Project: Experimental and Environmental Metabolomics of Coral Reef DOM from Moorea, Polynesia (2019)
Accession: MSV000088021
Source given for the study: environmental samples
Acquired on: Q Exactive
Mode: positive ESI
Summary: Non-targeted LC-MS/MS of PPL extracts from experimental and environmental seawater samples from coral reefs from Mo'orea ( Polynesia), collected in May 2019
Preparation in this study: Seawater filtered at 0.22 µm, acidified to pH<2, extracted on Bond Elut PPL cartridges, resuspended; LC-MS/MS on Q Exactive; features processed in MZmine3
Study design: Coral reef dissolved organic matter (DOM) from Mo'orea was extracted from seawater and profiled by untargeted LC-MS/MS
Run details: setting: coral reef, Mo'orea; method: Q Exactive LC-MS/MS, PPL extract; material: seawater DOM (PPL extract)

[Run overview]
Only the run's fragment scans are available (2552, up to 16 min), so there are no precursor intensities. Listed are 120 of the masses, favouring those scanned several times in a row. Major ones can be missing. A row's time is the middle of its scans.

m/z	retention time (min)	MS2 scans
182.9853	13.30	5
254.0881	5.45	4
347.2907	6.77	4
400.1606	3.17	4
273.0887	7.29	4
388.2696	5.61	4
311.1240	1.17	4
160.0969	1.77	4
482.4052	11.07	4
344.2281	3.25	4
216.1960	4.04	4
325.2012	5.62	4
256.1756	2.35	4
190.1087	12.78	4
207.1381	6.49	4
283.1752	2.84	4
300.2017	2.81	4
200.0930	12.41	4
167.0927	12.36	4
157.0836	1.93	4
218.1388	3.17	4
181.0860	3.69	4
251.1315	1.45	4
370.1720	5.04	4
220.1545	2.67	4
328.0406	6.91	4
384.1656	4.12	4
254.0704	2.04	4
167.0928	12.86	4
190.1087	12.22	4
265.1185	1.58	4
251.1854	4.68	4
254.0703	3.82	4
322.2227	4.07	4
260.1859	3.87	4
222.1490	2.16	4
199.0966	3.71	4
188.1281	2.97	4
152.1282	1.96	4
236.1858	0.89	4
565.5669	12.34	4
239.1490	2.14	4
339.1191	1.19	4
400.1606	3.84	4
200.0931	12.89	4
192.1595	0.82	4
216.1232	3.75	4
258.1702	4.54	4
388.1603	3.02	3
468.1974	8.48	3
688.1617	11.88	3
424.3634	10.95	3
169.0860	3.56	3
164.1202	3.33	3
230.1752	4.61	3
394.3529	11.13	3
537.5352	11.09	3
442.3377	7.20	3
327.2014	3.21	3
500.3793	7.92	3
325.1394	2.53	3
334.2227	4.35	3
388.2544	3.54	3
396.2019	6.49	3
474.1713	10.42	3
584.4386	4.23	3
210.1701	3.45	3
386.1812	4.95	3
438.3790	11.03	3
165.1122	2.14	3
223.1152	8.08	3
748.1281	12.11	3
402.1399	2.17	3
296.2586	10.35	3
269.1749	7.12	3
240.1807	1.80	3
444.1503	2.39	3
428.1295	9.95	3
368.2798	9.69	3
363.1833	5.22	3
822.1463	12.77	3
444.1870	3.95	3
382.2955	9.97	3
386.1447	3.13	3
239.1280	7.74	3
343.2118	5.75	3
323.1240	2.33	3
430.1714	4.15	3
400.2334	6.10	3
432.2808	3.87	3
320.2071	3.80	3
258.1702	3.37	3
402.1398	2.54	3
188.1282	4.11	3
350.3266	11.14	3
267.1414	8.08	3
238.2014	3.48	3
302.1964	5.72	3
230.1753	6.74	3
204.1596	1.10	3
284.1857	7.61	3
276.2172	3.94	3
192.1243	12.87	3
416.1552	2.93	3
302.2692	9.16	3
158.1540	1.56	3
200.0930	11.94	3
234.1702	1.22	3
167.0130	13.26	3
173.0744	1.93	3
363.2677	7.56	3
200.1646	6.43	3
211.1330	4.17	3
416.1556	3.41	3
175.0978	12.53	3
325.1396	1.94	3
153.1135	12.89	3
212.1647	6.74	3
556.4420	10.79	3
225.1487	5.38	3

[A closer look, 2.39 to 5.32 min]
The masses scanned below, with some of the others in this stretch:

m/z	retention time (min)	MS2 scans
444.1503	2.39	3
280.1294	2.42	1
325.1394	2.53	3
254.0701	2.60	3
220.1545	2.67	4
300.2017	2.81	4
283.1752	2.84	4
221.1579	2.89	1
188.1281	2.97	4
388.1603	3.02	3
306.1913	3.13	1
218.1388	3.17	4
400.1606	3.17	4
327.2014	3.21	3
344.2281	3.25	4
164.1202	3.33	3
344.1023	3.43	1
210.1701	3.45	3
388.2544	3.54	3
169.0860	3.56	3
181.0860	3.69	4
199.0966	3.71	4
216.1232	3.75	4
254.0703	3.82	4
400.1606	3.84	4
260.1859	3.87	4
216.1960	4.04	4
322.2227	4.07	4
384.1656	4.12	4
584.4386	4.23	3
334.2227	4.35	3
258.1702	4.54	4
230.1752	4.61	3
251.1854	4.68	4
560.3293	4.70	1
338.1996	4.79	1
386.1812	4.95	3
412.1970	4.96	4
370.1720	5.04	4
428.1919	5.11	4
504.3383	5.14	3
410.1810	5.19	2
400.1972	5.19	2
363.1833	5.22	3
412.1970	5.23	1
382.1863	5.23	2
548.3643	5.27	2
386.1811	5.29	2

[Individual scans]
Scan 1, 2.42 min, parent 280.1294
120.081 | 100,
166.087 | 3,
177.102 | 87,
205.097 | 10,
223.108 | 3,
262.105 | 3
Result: C13H18N3O4+; most likely C13H17N3O4 as [M+H]+. No structure assigned. (p = 1.00).
Peaks:
205.097 = C11H13N2O2+ (C2H5NO2 lost)
177.102 = C10H13N2O+
120.081 = C8H10N+
Possible structures for C13H17N3O4 [M+H]+ (probability):
Gly-Phe-Gly, NCC(=O)NC(Cc1ccccc1)C(=O)NCC(=O)O 16%
Gly-Gly-Phe, NCC(=O)NCC(=O)NC(Cc1ccccc1)C(=O)O 7%
Phe-Gly-Gly, NC(Cc1ccccc1)C(=O)NCC(=O)NCC(=O)O 6%
something else 71%

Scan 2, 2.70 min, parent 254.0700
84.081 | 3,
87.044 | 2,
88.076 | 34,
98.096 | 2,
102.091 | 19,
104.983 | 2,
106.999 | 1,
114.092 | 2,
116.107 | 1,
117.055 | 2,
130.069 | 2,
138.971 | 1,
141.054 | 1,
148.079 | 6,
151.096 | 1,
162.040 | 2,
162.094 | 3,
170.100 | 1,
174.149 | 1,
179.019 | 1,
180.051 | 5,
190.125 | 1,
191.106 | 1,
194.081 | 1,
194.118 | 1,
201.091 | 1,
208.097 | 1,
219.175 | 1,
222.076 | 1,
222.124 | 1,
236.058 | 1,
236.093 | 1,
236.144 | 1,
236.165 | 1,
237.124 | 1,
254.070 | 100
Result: Candidate ion formulas, none certain: C8H16NO6S+ 0.53. If right, neutral C8H15NO6S, [M+H]+. Under C8H16NO6S+: peaks explained: 180.051 C5H10NO6+, 162.040 C5H8NO5+, 148.079 C6H14NOS+, 130.069 C6H12NS+, 117.055 C5H9O3+, 114.092 C6H12NO+, 104.983 C2HO5+, 102.091 C5H12NO+, 98.096 C6H12N+, 88.076 C4H10NO+, 87.044 C4H7O2+, 84.081 C5H10N+.

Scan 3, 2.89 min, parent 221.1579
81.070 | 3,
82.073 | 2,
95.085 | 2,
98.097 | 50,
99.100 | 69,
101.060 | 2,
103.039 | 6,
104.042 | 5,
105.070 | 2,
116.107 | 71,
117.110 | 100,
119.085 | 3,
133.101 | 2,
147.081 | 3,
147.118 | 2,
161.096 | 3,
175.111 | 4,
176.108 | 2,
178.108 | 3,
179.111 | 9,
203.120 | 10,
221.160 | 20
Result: Composition C10H22NO4+; not identified further. What was isolated is the M+1 isotope of that ion.

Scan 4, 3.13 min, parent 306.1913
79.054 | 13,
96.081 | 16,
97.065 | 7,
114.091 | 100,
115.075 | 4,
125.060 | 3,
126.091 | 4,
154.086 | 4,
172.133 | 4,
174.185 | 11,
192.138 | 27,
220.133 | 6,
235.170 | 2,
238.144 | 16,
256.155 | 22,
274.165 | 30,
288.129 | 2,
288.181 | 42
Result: C14H28NO6+; most likely C14H27NO6 as [M+H]+. No structure assigned. (p = 0.92).
Peaks:
288.181 = C14H26NO5+ (H2O lost)
274.165 = C13H24NO5+ (CH4O lost)
256.155 = C13H22NO4+
238.144 = C13H20NO3+
220.133 = C13H18NO2+
192.138 = C12H18NO+
174.185 = C10H24NO+
126.091 = C7H12NO+
115.075 = C6H11O2+
114.091 = C6H12NO+
97.065 = C6H9O+
96.081 = C6H10N+
79.054 = C6H7+

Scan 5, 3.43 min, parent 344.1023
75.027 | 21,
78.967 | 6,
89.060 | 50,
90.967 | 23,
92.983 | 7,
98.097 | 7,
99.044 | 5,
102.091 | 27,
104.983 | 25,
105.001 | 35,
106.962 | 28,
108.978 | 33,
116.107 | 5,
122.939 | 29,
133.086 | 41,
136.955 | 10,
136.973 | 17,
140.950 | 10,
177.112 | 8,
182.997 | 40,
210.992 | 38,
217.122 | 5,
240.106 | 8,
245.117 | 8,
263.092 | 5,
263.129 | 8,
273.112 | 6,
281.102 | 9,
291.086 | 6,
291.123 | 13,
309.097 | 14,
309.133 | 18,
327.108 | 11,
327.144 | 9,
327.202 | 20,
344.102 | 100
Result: Small ions: 133.086 C6H13O3+, 116.107 C6H14NO+, 102.091 C5H12NO+, 99.044 C5H7O2+, 98.097 C6H12N+, 89.060 C4H9O2+.

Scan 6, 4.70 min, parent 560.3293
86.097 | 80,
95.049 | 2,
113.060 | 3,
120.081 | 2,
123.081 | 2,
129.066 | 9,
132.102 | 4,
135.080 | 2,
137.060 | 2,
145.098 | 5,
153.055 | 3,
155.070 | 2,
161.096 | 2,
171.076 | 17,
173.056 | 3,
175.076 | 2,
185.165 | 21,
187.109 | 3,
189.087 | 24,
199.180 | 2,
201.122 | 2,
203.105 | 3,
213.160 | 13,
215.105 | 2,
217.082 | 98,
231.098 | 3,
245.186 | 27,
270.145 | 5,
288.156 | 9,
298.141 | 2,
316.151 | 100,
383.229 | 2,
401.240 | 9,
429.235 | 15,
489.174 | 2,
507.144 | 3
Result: C25H46N5O9+; most likely C25H45N5O9 as [M+H]+. No structure assigned. (p = 0.99).
Peaks:
429.235 = C19H33N4O7+
401.240 = C18H33N4O6+
316.151 = C13H22N3O6+
288.156 = C12H22N3O5+
270.145 = C12H20N3O4+
245.186 = C12H25N2O3+
217.082 = C8H13N2O5+
213.160 = C11H21N2O2+
189.087 = C7H13N2O4+
185.165 = C10H21N2O+
171.076 = C7H11N2O3+
145.098 = C6H13N2O2+
132.102 = C6H14NO2+
129.066 = C5H9N2O2+
86.097 = C5H12N+

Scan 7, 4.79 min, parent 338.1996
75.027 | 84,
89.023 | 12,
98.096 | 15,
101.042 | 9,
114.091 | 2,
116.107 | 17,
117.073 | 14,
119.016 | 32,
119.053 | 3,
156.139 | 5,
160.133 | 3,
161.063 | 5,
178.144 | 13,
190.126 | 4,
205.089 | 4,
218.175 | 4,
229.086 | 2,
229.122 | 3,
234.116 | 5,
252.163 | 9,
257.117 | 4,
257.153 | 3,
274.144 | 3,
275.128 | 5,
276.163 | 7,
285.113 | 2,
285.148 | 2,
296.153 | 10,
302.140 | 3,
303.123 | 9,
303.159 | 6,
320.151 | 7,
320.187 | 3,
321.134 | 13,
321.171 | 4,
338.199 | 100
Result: C15H32NO5S+; most likely C15H31NO5S as [M+H]+. No structure assigned. (p = 0.80).
Peaks:
338.199 = C15H32NO5S+ precursor
296.153 = C12H26NO5S+ (C3H6 lost)
276.163 = C13H26NO3S+ (C2H6O2 lost)
252.163 = C11H26NO3S+ (C4H6O2 lost)
234.116 = C10H20NO3S+
218.175 = C11H24NO3+
205.089 = C9H17O3S+
190.126 = C9H20NOS+
178.144 = C8H20NO3+
161.063 = C7H13O2S+
156.139 = C9H18NO+
119.016 = C4H7O2S+
117.073 = C6H13S+
116.107 = C6H14NO+
101.042 = C5H9S+
98.096 = C6H12N+
89.023 = C3H5O3+
75.027 = C3H7S+

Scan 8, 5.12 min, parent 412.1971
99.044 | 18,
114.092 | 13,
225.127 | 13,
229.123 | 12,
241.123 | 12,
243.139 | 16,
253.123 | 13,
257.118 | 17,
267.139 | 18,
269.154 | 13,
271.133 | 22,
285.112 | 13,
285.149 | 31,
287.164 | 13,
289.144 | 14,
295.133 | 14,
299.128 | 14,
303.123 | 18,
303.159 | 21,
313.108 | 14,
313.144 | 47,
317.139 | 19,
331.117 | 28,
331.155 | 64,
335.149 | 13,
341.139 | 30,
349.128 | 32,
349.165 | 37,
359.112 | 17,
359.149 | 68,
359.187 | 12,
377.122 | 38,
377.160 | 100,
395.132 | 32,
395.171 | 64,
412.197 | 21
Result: C20H30NO8+; most likely C20H26O8 as [M+NH4]+. No structure assigned. (p = 0.96).
Peaks:
412.197 = C20H30NO8+ precursor
395.171 = C20H27O8+ (NH3 lost)
377.160 = C20H25O7+ (H2O + NH3 lost)
359.149 = C20H23O6+ (2 H2O + NH3 lost)
349.165 = C19H25O6+ (CH5NO2 lost)
349.128 = C18H21O7+
341.139 = C20H21O5+
335.149 = C18H23O6+ (C2H7NO2 lost)
331.155 = C19H23O5+
331.117 = C18H19O6+
317.139 = C18H21O5+
313.144 = C19H21O4+
313.108 = C18H17O5+
303.159 = C18H23O4+
303.123 = C17H19O5+
299.128 = C18H19O4+
295.133 = C19H19O3+
289.144 = C17H21O4+
287.164 = C18H23O3+
285.149 = C18H21O3+
285.112 = C17H17O4+
271.133 = C17H19O3+
269.154 = C18H21O2+
267.139 = C18H19O2+
253.123 = C17H17O2+
243.139 = C16H19O2+
229.123 = C15H17O2+
225.127 = C16H17O+
99.044 = C5H7O2+

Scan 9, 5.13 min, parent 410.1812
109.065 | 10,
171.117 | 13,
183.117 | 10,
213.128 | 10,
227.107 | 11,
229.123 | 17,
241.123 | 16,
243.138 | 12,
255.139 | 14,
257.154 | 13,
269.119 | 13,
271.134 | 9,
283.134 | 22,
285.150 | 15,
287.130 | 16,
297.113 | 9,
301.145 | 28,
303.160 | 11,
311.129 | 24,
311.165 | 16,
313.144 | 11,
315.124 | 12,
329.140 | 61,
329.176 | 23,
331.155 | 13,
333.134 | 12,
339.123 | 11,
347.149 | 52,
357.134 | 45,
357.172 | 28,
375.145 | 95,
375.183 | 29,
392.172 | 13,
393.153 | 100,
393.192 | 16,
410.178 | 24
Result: C20H28NO8+; most likely C20H24O8 as [M+NH4]+. No structure assigned. (p = 0.97).
Peaks:
410.178 = C20H28NO8+ precursor
393.153 = C20H25O8+ (NH3 lost)
392.172 = C20H26NO7+ (H2O lost)
357.134 = C20H21O6+ (2 H2O + NH3 lost)
347.149 = C19H23O6+ (CH5NO2 lost)
339.123 = C20H19O5+
333.134 = C18H21O6+ (C2H7NO2 lost)
331.155 = C19H23O5+ (CH5NO3 lost)
329.140 = C19H21O5+
313.144 = C19H21O4+
311.129 = C19H19O4+
303.160 = C18H23O4+
297.113 = C18H17O4+
257.154 = C17H21O2+
255.139 = C17H19O2+
243.138 = C16H19O2+
241.123 = C16H17O2+
229.123 = C15H17O2+
227.107 = C15H15O2+
213.128 = C15H17O+
183.117 = C14H15+
171.117 = C13H15+
109.065 = C7H9O+

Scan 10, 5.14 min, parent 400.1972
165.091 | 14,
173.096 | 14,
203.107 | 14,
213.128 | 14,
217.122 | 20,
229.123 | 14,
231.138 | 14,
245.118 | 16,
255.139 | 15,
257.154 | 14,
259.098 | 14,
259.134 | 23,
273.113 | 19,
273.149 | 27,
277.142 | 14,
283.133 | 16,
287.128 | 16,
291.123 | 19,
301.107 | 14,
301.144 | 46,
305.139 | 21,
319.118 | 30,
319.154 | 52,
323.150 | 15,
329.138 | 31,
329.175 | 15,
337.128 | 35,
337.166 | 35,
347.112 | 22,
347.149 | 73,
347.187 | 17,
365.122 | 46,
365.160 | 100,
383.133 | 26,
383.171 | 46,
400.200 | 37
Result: C19H30NO8+; most likely C19H26O8 as [M+NH4]+. No structure assigned. (p = 0.98).
Peaks:
400.200 = C19H30NO8+ precursor
383.171 = C19H27O8+ (NH3 lost)
365.160 = C19H25O7+ (H2O + NH3 lost)
347.149 = C19H23O6+ (2 H2O + NH3 lost)
337.166 = C18H25O6+ (CH5NO2 lost)
337.128 = C17H21O7+
329.138 = C19H21O5+
323.150 = C17H23O6+ (C2H7NO2 lost)
319.154 = C18H23O5+
319.118 = C17H19O6+
305.139 = C17H21O5+
301.144 = C18H21O4+
301.107 = C17H17O5+
291.123 = C16H19O5+
287.128 = C17H19O4+
283.133 = C18H19O3+
273.149 = C17H21O3+
273.113 = C16H17O4+
259.134 = C16H19O3+
257.154 = C17H21O2+
255.139 = C17H19O2+
231.138 = C15H19O2+
217.122 = C14H17O2+
213.128 = C15H17O+
203.107 = C13H15O2+
173.096 = C12H13O+
165.091 = C10H13O2+

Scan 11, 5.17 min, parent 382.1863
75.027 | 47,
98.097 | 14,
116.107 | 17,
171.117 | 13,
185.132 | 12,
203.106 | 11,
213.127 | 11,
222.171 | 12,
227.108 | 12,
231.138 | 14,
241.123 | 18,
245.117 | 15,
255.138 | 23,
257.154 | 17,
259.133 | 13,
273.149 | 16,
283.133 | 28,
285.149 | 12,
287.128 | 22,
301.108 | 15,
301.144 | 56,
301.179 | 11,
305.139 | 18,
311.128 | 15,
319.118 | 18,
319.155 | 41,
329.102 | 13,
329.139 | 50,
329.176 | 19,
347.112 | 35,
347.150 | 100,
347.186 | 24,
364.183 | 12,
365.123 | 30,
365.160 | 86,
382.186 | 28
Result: C19H28NO7+; most likely C19H24O7 as [M+NH4]+. No structure assigned. (p = 0.96).
Peaks:
382.186 = C19H28NO7+ precursor
365.160 = C19H25O7+ (NH3 lost)
347.150 = C19H23O6+ (H2O + NH3 lost)
329.139 = C19H21O5+ (2 H2O + NH3 lost)
319.155 = C18H23O5+ (CH5NO2 lost)
319.118 = C17H19O6+
311.128 = C19H19O4+
305.139 = C17H21O5+ (C2H7NO2 lost)
301.144 = C18H21O4+
301.108 = C17H17O5+
287.128 = C17H19O4+
285.149 = C18H21O3+
283.133 = C18H19O3+
273.149 = C17H21O3+
259.133 = C16H19O3+
257.154 = C17H21O2+
255.138 = C17H19O2+
245.117 = C15H17O3+
241.123 = C16H17O2+
231.138 = C15H19O2+
213.127 = C15H17O+
203.106 = C13H15O2+
185.132 = C14H17+
171.117 = C13H15+

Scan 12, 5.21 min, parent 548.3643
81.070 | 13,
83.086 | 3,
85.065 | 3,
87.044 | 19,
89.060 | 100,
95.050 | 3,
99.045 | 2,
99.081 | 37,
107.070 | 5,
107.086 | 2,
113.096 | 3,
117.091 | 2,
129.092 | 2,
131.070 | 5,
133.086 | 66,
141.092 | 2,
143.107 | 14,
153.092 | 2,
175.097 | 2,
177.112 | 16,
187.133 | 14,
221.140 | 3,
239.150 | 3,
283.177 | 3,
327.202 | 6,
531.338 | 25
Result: C24H54NO12+; most likely C24H50O12 as [M+NH4]+. No structure assigned. (p = 0.99).
Peaks:
531.338 = C24H51O12+ (NH3 lost)
327.202 = C14H31O8+
187.133 = C10H19O3+
177.112 = C8H17O4+
143.107 = C8H15O2+
133.086 = C6H13O3+
131.070 = C6H11O3+
107.070 = C4H11O3+
99.081 = C6H11O+
89.060 = C4H9O2+
87.044 = C4H7O2+
81.070 = C6H9+

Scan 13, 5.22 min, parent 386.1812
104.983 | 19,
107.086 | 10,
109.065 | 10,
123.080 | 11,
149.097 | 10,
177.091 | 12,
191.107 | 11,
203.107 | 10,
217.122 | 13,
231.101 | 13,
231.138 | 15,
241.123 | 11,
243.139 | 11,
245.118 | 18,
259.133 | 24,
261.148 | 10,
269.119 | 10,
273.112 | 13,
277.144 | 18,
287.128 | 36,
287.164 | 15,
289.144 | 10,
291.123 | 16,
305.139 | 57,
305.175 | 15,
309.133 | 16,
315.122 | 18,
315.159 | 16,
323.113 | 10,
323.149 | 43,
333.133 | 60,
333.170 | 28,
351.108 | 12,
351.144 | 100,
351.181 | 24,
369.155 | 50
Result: C18H28NO8+; most likely C18H24O8 as [M+NH4]+. No structure assigned. (p = 0.97).
Peaks:
369.155 = C18H25O8+ (NH3 lost)
351.144 = C18H23O7+ (H2O + NH3 lost)
333.133 = C18H21O6+ (2 H2O + NH3 lost)
323.149 = C17H23O6+ (CH5NO2 lost)
323.113 = C16H19O7+
315.122 = C18H19O5+
309.133 = C16H21O6+ (C2H7NO2 lost)
305.139 = C17H21O5+
291.123 = C16H19O5+
289.144 = C17H21O4+
287.128 = C17H19O4+
277.144 = C16H21O4+
273.112 = C16H17O4+
261.148 = C16H21O3+
259.133 = C16H19O3+
245.118 = C15H17O3+
243.139 = C16H19O2+
241.123 = C16H17O2+
231.138 = C15H19O2+
217.122 = C14H17O2+
203.107 = C13H15O2+
191.107 = C12H15O2+
177.091 = C11H13O2+
149.097 = C10H13O+
123.080 = C8H11O+
109.065 = C7H9O+
107.086 = C8H11+
104.983 = C2HO5+

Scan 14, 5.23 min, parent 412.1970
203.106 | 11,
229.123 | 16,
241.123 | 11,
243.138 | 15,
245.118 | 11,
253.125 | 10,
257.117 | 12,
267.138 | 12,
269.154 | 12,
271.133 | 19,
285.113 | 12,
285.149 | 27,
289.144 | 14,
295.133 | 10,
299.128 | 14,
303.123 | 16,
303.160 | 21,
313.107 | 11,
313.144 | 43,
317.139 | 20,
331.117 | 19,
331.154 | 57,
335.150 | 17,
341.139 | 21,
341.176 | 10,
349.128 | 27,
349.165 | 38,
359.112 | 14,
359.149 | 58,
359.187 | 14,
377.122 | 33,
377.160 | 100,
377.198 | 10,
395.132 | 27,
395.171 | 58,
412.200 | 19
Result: C20H30NO8+; most likely C20H26O8 as [M+NH4]+. No structure assigned. (p = 0.99).
Peaks:
412.200 = C20H30NO8+ precursor
395.171 = C20H27O8+ (NH3 lost)
377.160 = C20H25O7+ (H2O + NH3 lost)
359.149 = C20H23O6+ (2 H2O + NH3 lost)
349.165 = C19H25O6+ (CH5NO2 lost)
349.128 = C18H21O7+
341.139 = C20H21O5+
335.150 = C18H23O6+ (C2H7NO2 lost)
331.154 = C19H23O5+
331.117 = C18H19O6+
317.139 = C18H21O5+
313.144 = C19H21O4+
313.107 = C18H17O5+
303.160 = C18H23O4+
303.123 = C17H19O5+
299.128 = C18H19O4+
295.133 = C19H19O3+
289.144 = C17H21O4+
285.149 = C18H21O3+
285.113 = C17H17O4+
271.133 = C17H19O3+
269.154 = C18H21O2+
267.138 = C18H19O2+
245.118 = C15H17O3+
243.138 = C16H19O2+
229.123 = C15H17O2+
203.106 = C13H15O2+

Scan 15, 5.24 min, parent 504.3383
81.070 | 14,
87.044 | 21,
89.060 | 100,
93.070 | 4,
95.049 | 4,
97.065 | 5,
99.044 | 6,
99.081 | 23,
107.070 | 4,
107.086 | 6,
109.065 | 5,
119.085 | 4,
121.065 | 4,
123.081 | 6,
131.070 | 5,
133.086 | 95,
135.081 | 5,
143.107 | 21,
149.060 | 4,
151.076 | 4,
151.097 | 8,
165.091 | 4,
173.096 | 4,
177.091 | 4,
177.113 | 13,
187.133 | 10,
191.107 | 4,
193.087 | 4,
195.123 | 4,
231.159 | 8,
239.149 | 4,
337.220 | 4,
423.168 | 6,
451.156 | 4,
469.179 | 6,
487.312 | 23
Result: C22H50NO11+; most likely C22H46O11 as [M+NH4]+. No structure assigned. (p = 0.96).
Peaks:
487.312 = C22H47O11+ (NH3 lost)
231.159 = C12H23O4+
195.123 = C8H19O5+
193.087 = C11H13O3+
187.133 = C10H19O3+
177.113 = C8H17O4+
151.097 = C6H15O4+
151.076 = C9H11O2+
149.060 = C9H9O2+
143.107 = C8H15O2+
135.081 = C9H11O+
133.086 = C6H13O3+
131.070 = C6H11O3+
123.081 = C8H11O+
121.065 = C8H9O+
119.085 = C9H11+
109.065 = C7H9O+
107.086 = C8H11+
107.070 = C4H11O3+
99.081 = C6H11O+
99.044 = C5H7O2+
97.065 = C6H9O+
93.070 = C7H9+
89.060 = C4H9O2+
87.044 = C4H7O2+
81.070 = C6H9+

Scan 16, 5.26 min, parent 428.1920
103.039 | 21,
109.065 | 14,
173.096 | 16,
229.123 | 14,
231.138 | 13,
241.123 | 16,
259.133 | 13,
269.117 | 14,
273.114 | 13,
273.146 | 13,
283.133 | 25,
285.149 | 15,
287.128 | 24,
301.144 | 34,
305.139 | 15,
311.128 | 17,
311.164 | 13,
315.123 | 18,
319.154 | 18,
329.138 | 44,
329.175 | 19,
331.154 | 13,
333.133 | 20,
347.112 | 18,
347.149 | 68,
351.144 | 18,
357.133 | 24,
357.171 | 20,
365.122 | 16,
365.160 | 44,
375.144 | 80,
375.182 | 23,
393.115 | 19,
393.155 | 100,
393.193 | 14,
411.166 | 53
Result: C20H30NO9+; most likely C20H26O9 as [M+NH4]+. No structure assigned. (p = 0.96).
Peaks:
411.166 = C20H27O9+ (NH3 lost)
393.155 = C20H25O8+ (H2O + NH3 lost)
375.144 = C20H23O7+ (2 H2O + NH3 lost)
365.160 = C19H25O7+ (CH5NO2 lost)
357.133 = C20H21O6+
351.144 = C18H23O7+ (C2H7NO2 lost)
347.149 = C19H23O6+
347.112 = C18H19O7+
333.133 = C18H21O6+
331.154 = C19H23O5+
329.138 = C19H21O5+
319.154 = C18H23O5+
315.123 = C18H19O5+
311.128 = C19H19O4+
305.139 = C17H21O5+
301.144 = C18H21O4+
287.128 = C17H19O4+
285.149 = C18H21O3+
283.133 = C18H19O3+
269.117 = C17H17O3+
259.133 = C16H19O3+
231.138 = C15H19O2+
229.123 = C15H17O2+
173.096 = C12H13O+
109.065 = C7H9O+
103.039 = C4H7O3+

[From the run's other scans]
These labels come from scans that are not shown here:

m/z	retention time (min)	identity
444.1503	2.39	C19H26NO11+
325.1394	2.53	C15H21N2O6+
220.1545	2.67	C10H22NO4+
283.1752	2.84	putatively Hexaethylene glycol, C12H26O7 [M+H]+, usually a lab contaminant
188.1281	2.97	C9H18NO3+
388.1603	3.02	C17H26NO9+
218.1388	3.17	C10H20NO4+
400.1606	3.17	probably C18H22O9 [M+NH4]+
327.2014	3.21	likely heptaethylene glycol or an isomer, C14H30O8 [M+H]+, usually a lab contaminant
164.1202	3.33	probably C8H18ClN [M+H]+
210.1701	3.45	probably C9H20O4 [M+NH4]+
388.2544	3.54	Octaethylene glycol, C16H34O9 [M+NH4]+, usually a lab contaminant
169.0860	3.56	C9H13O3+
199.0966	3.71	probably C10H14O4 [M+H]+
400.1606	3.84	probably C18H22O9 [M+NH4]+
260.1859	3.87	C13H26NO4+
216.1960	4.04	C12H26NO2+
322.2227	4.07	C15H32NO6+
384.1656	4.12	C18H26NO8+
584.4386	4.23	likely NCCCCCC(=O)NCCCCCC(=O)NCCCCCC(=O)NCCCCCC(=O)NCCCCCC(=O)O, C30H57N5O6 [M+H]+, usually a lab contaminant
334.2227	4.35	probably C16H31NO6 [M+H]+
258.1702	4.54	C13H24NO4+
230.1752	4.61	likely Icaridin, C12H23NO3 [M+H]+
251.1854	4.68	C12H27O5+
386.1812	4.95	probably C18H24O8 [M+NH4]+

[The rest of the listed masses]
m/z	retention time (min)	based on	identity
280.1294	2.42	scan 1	probably C13H17N3O4 [M+H]+
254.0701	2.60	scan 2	no label
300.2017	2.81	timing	probably [M+NH4]+ of the molecule that gives 283.1752 (putatively Hexaethylene glycol), usually a lab contaminant
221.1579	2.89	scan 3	perhaps an isotope peak of C10H22NO4+
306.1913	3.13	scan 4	probably C14H27NO6 [M+H]+
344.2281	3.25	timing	probably [M+NH4]+ of the molecule that gives 327.2014 (likely heptaethylene glycol or an isomer), usually a lab contaminant
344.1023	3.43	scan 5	no label
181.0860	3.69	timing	probably [M+H-H2O]+ of the molecule that gives 199.0966 (C10H14O4)
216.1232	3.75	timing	probably [M+NH4]+ of the molecule that gives 199.0966 (C10H14O4)
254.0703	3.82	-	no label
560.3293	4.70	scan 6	probably C25H45N5O9 [M+H]+
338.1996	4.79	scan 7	probably C15H31NO5S [M+H]+
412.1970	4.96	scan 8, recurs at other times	probably C20H26O8 [M+NH4]+ (perhaps background, or a peak's tail)
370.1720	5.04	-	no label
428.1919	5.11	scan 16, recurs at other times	probably C20H26O9 [M+NH4]+ (perhaps background, or a peak's tail)
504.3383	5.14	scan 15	probably C22H46O11 [M+NH4]+, in a PEG-type series, so probably a contaminant
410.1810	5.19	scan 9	probably C20H24O8 [M+NH4]+
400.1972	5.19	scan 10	probably C19H26O8 [M+NH4]+
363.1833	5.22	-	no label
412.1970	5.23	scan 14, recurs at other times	probably C20H26O8 [M+NH4]+ (perhaps background, or a peak's tail)
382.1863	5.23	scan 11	probably C19H24O7 [M+NH4]+
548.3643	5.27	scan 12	probably C24H50O12 [M+NH4]+, in a PEG-type series, so probably a contaminant
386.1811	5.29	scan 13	probably C18H24O8 [M+NH4]+

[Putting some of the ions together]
- At 2.84 min, 2 masses probably come from one molecule, putatively Hexaethylene glycol (C12H26O7), usually a lab contaminant: 283.1752 [M+H]+ and 300.2017 [M+NH4]+.
- At 3.21 min, 2 masses probably come from one molecule, likely heptaethylene glycol or an isomer (C14H30O8), usually a lab contaminant: 327.2014 [M+H]+ and 344.2281 [M+NH4]+.
- At 3.71 min, 3 masses probably come from one molecule, C10H14O4: 199.0966 [M+H]+, 216.1232 [M+NH4]+ and 181.0860 [M+H-H2O]+.